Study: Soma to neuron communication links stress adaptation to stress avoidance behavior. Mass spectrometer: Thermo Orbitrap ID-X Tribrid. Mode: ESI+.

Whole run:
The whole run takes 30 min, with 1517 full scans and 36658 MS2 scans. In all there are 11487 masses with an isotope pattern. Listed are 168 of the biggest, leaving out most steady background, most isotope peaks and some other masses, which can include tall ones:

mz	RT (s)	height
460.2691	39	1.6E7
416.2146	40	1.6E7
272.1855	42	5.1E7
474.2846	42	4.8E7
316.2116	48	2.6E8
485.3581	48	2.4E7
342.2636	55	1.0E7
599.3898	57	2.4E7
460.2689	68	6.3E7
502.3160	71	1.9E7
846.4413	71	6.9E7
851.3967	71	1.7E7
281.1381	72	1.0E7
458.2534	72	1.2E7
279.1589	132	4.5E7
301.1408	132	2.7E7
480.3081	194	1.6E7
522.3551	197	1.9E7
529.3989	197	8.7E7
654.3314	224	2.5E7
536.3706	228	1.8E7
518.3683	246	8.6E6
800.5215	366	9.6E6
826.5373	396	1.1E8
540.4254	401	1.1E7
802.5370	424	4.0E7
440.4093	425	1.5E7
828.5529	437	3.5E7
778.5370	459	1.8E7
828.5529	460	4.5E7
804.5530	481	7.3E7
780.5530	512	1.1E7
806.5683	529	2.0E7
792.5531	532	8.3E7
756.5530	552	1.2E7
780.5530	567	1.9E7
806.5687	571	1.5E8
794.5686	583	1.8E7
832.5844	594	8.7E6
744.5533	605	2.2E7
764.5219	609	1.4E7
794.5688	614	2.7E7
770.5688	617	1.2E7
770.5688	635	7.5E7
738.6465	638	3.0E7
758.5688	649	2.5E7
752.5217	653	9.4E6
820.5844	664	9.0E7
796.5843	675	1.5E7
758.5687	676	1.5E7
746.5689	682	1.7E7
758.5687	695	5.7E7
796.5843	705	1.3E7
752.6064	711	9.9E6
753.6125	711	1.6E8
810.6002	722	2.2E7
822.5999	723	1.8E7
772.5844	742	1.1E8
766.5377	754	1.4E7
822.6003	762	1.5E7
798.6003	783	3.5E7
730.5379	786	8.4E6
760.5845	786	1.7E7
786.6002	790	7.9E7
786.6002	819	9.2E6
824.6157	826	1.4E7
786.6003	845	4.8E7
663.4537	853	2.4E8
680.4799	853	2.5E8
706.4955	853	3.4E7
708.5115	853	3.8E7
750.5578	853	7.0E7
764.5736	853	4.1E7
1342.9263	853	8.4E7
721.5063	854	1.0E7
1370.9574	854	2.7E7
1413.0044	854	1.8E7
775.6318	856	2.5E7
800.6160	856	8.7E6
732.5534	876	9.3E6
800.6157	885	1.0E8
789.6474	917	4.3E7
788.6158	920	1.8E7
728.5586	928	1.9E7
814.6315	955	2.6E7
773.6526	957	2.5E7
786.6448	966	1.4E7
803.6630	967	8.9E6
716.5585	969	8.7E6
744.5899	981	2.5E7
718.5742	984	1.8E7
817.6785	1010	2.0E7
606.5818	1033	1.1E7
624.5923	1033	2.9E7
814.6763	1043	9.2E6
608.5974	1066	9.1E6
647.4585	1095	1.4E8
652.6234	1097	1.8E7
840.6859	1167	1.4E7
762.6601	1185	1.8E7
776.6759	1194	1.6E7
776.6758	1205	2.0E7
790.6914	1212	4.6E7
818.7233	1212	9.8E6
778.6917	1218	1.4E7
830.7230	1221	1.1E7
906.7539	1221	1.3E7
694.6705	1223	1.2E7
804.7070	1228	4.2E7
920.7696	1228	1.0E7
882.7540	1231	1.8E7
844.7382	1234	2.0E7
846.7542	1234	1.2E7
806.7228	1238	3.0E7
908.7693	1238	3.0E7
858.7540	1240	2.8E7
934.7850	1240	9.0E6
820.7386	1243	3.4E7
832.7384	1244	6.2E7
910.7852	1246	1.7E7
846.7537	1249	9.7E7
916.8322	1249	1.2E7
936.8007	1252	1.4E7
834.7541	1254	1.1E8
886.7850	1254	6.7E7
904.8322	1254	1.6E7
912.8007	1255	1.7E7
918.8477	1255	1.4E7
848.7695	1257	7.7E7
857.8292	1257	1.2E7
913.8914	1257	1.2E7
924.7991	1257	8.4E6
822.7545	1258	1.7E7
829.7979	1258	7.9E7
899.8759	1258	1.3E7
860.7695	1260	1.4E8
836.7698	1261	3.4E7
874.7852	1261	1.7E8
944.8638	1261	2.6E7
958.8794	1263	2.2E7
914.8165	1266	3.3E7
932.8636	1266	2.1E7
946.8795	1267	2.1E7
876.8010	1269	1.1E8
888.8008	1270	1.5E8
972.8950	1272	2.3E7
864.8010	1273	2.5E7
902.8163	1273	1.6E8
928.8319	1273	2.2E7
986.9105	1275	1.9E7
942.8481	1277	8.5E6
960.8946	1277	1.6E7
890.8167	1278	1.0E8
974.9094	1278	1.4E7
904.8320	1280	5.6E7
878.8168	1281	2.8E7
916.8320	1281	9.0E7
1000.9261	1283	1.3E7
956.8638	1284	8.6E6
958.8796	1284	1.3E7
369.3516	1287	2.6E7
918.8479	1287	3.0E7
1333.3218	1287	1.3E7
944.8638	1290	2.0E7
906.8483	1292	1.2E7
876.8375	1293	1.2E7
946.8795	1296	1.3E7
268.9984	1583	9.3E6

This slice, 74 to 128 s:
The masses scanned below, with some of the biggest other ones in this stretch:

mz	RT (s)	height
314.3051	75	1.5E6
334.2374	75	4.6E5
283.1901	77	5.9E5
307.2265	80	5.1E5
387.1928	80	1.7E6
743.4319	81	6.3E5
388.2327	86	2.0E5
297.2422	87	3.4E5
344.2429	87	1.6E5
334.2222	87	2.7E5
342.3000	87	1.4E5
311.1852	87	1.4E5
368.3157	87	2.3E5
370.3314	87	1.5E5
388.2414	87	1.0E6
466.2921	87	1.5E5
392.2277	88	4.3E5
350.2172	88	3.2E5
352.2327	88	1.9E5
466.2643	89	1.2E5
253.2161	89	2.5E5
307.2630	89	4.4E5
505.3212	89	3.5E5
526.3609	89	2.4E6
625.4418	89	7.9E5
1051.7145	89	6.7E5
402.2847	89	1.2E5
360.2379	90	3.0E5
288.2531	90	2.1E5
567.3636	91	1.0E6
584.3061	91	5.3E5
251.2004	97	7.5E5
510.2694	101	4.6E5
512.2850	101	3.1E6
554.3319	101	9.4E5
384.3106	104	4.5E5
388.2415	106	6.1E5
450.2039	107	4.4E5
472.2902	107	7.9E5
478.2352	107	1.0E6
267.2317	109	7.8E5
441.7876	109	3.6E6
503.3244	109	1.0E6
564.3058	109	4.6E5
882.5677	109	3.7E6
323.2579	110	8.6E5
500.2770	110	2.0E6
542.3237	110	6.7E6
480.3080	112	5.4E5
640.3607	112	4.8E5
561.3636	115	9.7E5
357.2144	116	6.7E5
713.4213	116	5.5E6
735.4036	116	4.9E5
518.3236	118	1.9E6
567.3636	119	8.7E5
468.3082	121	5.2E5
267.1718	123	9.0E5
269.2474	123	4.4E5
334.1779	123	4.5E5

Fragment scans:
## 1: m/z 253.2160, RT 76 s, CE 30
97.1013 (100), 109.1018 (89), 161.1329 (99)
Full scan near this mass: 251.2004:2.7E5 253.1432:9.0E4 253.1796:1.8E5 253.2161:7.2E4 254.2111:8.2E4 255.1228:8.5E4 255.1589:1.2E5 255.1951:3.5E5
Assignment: Ion formula C16H29O2+; adduct and structure open. (p = 0.94).
Fragment ions: 97.1013 = C7H13+ (loss of C9H16O2); 109.1018 = C8H13+ (loss of C8H16O2)

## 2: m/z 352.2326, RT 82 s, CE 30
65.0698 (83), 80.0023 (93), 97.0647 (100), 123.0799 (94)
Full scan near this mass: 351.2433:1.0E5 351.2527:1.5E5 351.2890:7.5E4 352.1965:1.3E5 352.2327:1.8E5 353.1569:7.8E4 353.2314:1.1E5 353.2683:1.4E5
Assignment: Ion formula C16H34NO7+; adduct and structure open. Another ion of the same compound would help confirm this. (p = 0.90).
Fragment ions: 97.0647 = C6H9O+; 123.0799 = C8H11O+

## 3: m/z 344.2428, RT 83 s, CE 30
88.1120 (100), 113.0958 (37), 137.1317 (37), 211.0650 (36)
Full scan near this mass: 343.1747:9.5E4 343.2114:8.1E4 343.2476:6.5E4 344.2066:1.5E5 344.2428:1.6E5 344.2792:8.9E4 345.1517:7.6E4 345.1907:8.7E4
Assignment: Ion formula C18H34NO5+; adduct and structure open. (p = 0.91).
Fragment ions: 88.1120 = C5H14N+; 113.0958 = C7H13O+; 137.1317 = C10H17+

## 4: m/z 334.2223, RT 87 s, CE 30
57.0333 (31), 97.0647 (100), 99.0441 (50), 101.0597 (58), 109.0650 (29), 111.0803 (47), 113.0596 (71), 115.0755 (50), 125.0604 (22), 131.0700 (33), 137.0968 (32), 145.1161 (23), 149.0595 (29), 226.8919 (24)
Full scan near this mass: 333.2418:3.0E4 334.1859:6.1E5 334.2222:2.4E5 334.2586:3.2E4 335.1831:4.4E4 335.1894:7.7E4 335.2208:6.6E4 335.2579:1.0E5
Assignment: Ion formula C16H32NO6+; adduct and structure open. A better scan would help confirm this. (p = 0.93) The spectrum may be mixed.
Fragment ions: 57.0333 = C3H5O+; 97.0647 = C6H9O+; 99.0441 = C5H7O2+; 101.0597 = C5H9O2+; 109.0650 = C7H9O+; 111.0803 = C7H11O+; 113.0596 = C6H9O2+; 115.0755 = C6H11O2+; 125.0604 = C7H9O2+; 131.0700 = C6H11O3+; 137.0968 = C9H13O+; 149.0595 = C9H9O2+

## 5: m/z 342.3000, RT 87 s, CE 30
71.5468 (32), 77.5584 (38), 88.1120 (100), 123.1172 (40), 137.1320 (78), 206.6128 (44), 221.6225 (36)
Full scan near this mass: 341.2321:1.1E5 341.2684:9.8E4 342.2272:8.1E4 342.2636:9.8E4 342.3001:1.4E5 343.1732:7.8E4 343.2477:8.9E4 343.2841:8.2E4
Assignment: Ion formula C20H40NO3+; adduct and structure open. (p = 0.95) The spectrum may be mixed.
Fragment ions: 88.1120 = C5H14N+; 123.1172 = C9H15+; 137.1320 = C10H17+
Chance of each structure for C20H36O3 [M+NH4]+: 0.26 CC1(C)CCCC2(C)C1CCC(C)(O)C2CCC(C)(O)C1CO1; 0.04 CC(=CCO)C(O)CC1C(C)(O)CCC2C(C)(C)CCCC21C; 0.70 other

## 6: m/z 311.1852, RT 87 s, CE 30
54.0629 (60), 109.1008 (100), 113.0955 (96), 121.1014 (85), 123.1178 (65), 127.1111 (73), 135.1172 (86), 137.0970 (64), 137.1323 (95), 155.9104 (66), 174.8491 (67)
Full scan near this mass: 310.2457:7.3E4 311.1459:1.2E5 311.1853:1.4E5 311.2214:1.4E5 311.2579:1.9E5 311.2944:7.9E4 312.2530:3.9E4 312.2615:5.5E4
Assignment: Ion formula probably C17H27O5+. A better scan would help confirm this. (p = 0.70) The spectrum may be mixed.
Fragment ions: 109.1008 = C8H13+; 113.0955 = C7H13O+ (loss of C10H14O4); 121.1014 = C9H13+ (loss of C8H14O5); 127.1111 = C8H15O+ (loss of C9H12O4); 135.1172 = C10H15+ (loss of C7H12O5); 137.1323 = C10H17+ (loss of C7H10O5)

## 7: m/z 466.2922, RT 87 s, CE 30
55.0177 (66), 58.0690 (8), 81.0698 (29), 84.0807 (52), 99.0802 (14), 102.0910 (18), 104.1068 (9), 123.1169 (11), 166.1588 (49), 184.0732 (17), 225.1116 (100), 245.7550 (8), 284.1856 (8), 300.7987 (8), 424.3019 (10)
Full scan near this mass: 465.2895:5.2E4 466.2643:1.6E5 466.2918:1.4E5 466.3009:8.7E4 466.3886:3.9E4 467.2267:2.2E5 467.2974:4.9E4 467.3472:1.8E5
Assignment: Tentatively the lipid LPC 14:1 (C22H44NO7P, [M+H]+). (p = 0.60) The spectrum may be mixed.
Fragment ions: 55.0177 = C3H3O+; 81.0698 = C6H9+; 84.0807 = C5H10N+; 99.0802 = C6H11O+; 102.0910 = C5H12NO+; 104.1068 = C5H14NO+; 123.1169 = C9H15+; 166.1588 = C11H20N+; 184.0732 = C5H15NO4P+; 225.1116 = C12H17O4+; 284.1856 = C15H26NO4+

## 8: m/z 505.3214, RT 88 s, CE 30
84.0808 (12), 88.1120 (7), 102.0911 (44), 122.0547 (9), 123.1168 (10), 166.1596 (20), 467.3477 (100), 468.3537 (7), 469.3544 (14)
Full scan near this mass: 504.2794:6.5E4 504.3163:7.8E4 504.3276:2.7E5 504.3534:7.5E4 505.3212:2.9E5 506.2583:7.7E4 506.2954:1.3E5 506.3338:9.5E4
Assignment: Low-mass fragments fit 123.1168 C9H15+, 102.0911 C5H12NO+, 88.1120 C5H14N+, 84.0808 C5H10N+. No formula scored well. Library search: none.

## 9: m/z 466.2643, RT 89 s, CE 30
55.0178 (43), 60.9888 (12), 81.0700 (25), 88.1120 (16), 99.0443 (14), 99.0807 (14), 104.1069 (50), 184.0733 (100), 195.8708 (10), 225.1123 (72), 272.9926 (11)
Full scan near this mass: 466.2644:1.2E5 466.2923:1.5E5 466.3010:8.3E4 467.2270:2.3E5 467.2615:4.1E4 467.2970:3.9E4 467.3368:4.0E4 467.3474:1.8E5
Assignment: Low-mass fragments fit 104.1069 C5H14NO+, 99.0807 C6H11O+, 99.0443 C5H7O2+, 88.1120 C5H14N+, 81.0700 C6H9+, 55.0178 C3H3O+. Often a marker: 104.1069 (choline); isomers are possible. No formula scored well. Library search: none. The spectrum may be mixed.

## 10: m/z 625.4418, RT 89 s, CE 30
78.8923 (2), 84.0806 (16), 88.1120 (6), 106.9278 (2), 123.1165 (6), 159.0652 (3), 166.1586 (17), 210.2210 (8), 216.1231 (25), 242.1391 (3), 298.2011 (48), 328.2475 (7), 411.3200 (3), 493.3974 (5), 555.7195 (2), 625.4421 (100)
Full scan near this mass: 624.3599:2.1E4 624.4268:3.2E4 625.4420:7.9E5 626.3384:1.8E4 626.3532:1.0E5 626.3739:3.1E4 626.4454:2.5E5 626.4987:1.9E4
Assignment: Candidate ion formulas, none certain: C34H61N2O8+, score 0.85. Under C34H61N2O8+: assigned ions: 411.3200 C23H43N2O4+, 328.2475 C18H34NO4+, 298.2011 C16H28NO4+, 242.1391 C12H20NO4+, 216.1231 C10H18NO4+, 210.2210 C14H28N+, 166.1586 C11H20N+, 159.0652 C7H11O4+, 123.1165 C9H15+, 88.1120 C5H14N+, 84.0806 C5H10N+. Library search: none.

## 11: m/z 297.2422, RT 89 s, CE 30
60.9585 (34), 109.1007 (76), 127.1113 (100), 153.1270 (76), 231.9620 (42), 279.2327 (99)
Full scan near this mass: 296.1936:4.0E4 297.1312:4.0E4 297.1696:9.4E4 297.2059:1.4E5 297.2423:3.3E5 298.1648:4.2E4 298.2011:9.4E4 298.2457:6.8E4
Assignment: Ion formula C18H33O3+; adduct and structure open. (p = 0.99).
Fragment ions: 109.1007 = C8H13+ (loss of C10H20O3); 127.1113 = C8H15O+ (loss of C10H18O2); 153.1270 = C10H17O+ (loss of C8H16O2)
Chance of each structure for C18H32O3 [M+H]+: 0.15 CCCCCCCC(=O)OC1CC2CCC1(C)OC2(C)C; 0.85 other

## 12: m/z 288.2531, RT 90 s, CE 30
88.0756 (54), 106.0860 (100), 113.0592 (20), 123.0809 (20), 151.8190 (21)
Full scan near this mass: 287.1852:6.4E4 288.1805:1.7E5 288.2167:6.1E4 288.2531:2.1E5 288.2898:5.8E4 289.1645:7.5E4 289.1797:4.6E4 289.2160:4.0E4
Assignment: [M+H]+ of C16H33NO3; a weak lead is Lauryl diethanolamide, CCCCCCCCCCCC(=O)N(CCO)CCO or something close to it. (p = 0.55) The spectrum may be mixed.
Fragment ions: 88.0756 = C4H10NO+; 106.0860 = C4H12NO2+ (loss of C12H22O); 113.0592 = C6H9O2+; 123.0809 = C8H11O+
Chance of each structure for C16H33NO3 [M+H]+: 0.32 Lauryl diethanolamide, CCCCCCCCCCCC(=O)N(CCO)CCO; 0.68 other

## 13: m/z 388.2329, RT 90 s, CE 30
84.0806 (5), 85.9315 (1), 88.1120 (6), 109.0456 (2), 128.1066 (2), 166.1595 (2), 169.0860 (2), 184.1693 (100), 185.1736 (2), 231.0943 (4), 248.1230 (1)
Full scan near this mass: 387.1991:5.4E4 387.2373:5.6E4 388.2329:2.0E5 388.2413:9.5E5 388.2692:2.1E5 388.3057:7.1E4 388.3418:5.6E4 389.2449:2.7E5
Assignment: Ion formula probably C19H34NO7+. A better scan would help confirm this. (p = 0.84) The spectrum may be mixed.
Fragment ions: 84.0806 = C5H10N+; 88.1120 = C5H14N+; 184.1693 = C11H22NO+

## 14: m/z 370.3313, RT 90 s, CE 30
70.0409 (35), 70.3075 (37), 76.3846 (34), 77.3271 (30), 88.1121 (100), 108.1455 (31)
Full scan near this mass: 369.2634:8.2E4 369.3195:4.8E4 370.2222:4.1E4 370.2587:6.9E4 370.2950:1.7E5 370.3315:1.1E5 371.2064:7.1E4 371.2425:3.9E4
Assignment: Ion formula probably C22H44NO3+. (p = 0.76) The spectrum may be mixed.
Fragment ions: 88.1121 = C5H14N+

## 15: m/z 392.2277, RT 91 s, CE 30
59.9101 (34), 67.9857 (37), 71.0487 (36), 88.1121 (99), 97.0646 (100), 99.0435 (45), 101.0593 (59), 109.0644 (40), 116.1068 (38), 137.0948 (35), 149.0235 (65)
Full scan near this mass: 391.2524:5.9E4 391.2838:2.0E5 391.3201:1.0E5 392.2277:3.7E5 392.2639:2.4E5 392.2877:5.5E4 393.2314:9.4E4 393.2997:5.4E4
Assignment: Ion formula probably C18H34NO8+. (p = 0.68) The spectrum may be mixed.
Fragment ions: 71.0487 = C4H7O+; 88.1121 = C5H14N+; 97.0646 = C6H9O+; 99.0435 = C5H7O2+; 101.0593 = C5H9O2+; 109.0644 = C7H9O+; 116.1068 = C6H14NO+; 149.0235 = C8H5O3+

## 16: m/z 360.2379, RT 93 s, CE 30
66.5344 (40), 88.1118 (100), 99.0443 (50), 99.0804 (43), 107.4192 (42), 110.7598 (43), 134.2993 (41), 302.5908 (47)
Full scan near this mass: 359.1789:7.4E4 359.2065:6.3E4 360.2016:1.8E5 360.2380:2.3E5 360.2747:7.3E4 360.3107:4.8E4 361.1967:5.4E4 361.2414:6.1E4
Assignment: Ion formula C18H34NO6+; adduct and structure open. Much of the strong signal is not assigned to this ion. The spectrum may be mixed.

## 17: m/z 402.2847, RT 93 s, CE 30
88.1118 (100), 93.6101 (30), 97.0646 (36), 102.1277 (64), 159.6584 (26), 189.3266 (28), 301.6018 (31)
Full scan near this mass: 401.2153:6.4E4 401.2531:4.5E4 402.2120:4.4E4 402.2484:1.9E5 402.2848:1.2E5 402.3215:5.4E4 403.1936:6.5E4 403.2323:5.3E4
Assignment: Ion formula probably C21H40NO6+. (p = 0.51) The spectrum may be mixed.
Fragment ions: 88.1118 = C5H14N+; 97.0646 = C6H9O+; 102.1277 = C6H16N+

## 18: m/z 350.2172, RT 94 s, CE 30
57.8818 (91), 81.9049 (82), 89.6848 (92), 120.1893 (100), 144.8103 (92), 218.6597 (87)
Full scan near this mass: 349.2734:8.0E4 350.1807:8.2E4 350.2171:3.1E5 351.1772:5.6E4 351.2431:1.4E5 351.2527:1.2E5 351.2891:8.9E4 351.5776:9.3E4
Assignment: Ion formula probably C16H32NO7+. Another ion of the same compound would help confirm this. Much of the strong signal is not assigned to this ion.

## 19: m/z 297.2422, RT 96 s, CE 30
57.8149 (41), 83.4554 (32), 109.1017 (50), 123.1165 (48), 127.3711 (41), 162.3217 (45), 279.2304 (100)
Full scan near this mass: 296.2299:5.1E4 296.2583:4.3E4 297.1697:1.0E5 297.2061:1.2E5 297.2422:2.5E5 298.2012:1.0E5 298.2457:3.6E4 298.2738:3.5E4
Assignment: C18H33O3+; most likely C18H32O3 as [M+H]+. No structure assigned. (p = 0.73) The spectrum may be mixed.
Fragment ions: 109.1017 = C8H13+ (loss of C10H20O3); 123.1165 = C9H15+ (loss of C9H18O3); 279.2304 = C18H31O2+ (loss of H2O)

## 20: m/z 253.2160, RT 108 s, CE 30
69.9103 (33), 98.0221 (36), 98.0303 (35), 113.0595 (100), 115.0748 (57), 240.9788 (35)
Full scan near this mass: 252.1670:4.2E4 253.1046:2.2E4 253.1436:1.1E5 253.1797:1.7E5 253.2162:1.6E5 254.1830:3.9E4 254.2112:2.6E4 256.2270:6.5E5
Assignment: Ion formula probably C16H29O2+. (p = 0.65) The spectrum may be mixed.
Fragment ions: 113.0595 = C6H9O2+ (loss of C10H20); 115.0748 = C6H11O2+ (loss of C10H18)

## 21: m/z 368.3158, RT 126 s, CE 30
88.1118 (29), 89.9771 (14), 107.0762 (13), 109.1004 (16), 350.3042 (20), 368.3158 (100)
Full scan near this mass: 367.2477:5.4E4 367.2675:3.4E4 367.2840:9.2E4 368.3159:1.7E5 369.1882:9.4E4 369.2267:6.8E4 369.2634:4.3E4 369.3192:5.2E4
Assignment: Ion formula C22H42NO3+; adduct and structure open. (p = 0.96).
Fragment ions: 88.1118 = C5H14N+; 109.1004 = C8H13+; 350.3042 = C22H40NO2+ (loss of H2O); 368.3158 = C22H42NO3+ precursor

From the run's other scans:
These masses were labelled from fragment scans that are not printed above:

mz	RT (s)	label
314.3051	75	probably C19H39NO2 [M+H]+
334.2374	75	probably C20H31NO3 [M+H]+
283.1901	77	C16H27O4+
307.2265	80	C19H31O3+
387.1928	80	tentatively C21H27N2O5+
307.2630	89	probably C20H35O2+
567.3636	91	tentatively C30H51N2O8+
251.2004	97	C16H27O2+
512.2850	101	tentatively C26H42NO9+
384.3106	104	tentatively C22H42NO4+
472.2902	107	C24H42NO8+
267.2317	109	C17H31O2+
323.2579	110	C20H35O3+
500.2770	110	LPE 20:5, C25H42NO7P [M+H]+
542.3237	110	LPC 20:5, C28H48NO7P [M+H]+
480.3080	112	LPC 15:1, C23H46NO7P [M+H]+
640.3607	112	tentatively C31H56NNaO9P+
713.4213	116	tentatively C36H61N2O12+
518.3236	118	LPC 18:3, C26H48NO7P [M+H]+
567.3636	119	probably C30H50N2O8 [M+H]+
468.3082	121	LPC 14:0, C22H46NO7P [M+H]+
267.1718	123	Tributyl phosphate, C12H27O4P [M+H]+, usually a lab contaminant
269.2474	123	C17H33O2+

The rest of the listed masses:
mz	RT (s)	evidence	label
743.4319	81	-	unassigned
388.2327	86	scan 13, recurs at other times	tentatively C19H34NO7+ (the spectrum may be mixed) (perhaps background, or a peak's tail)
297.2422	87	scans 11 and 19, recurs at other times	probably C18H32O3 [M+H]+ (the spectrum may be mixed) (perhaps background, or a peak's tail)
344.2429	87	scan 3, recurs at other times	C18H34NO5+ (perhaps background, or a peak's tail)
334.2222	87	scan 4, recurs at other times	probably C16H32NO6+ (the spectrum may be mixed) (perhaps background, or a peak's tail)
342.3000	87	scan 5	C20H40NO3+ (the spectrum may be mixed)
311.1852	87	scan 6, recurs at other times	tentatively C17H27O5+ (the spectrum may be mixed) (perhaps background, or a peak's tail)
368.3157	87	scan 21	C22H42NO3+
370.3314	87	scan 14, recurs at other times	tentatively C22H44NO3+ (the spectrum may be mixed) (perhaps background, or a peak's tail)
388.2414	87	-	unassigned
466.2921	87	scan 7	tentatively LPC 14:1, C22H44NO7P [M+H]+ (the spectrum may be mixed)
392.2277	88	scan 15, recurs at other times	tentatively C18H34NO8+ (the spectrum may be mixed) (perhaps background, or a peak's tail)
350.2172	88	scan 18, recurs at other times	tentatively C16H32NO7+ (the spectrum may be mixed) (perhaps background, or a peak's tail)
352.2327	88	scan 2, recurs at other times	probably C16H34NO7+ (perhaps background, or a peak's tail)
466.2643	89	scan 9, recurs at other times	unassigned (perhaps background, or a peak's tail)
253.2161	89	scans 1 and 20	C16H29O2+
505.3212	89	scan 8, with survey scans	probably an isotope peak of 503.3244
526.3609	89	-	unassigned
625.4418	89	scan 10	unassigned
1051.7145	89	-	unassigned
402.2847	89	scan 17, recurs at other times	tentatively C21H40NO6+ (the spectrum may be mixed) (perhaps background, or a peak's tail)
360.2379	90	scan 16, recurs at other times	probably C18H34NO6+ (the spectrum may be mixed) (perhaps background, or a peak's tail)
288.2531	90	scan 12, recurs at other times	tentatively Lauryl diethanolamide or an isomer, C16H33NO3 [M+H]+ (the spectrum may be mixed), usually a lab contaminant (perhaps background, or a peak's tail)
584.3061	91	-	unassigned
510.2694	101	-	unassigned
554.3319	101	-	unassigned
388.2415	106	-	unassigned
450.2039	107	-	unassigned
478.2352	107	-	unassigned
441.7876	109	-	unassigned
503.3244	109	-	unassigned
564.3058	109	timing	probably [M+Na]+ of the molecule that gives 542.3237 (LPC 20:5)
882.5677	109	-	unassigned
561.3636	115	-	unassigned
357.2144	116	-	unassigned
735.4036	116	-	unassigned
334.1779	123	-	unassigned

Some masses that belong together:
- At 110 s, 2 masses probably come from one molecule, LPC 20:5 (C28H48NO7P): 542.3237 [M+H]+ and 564.3058 [M+Na]+.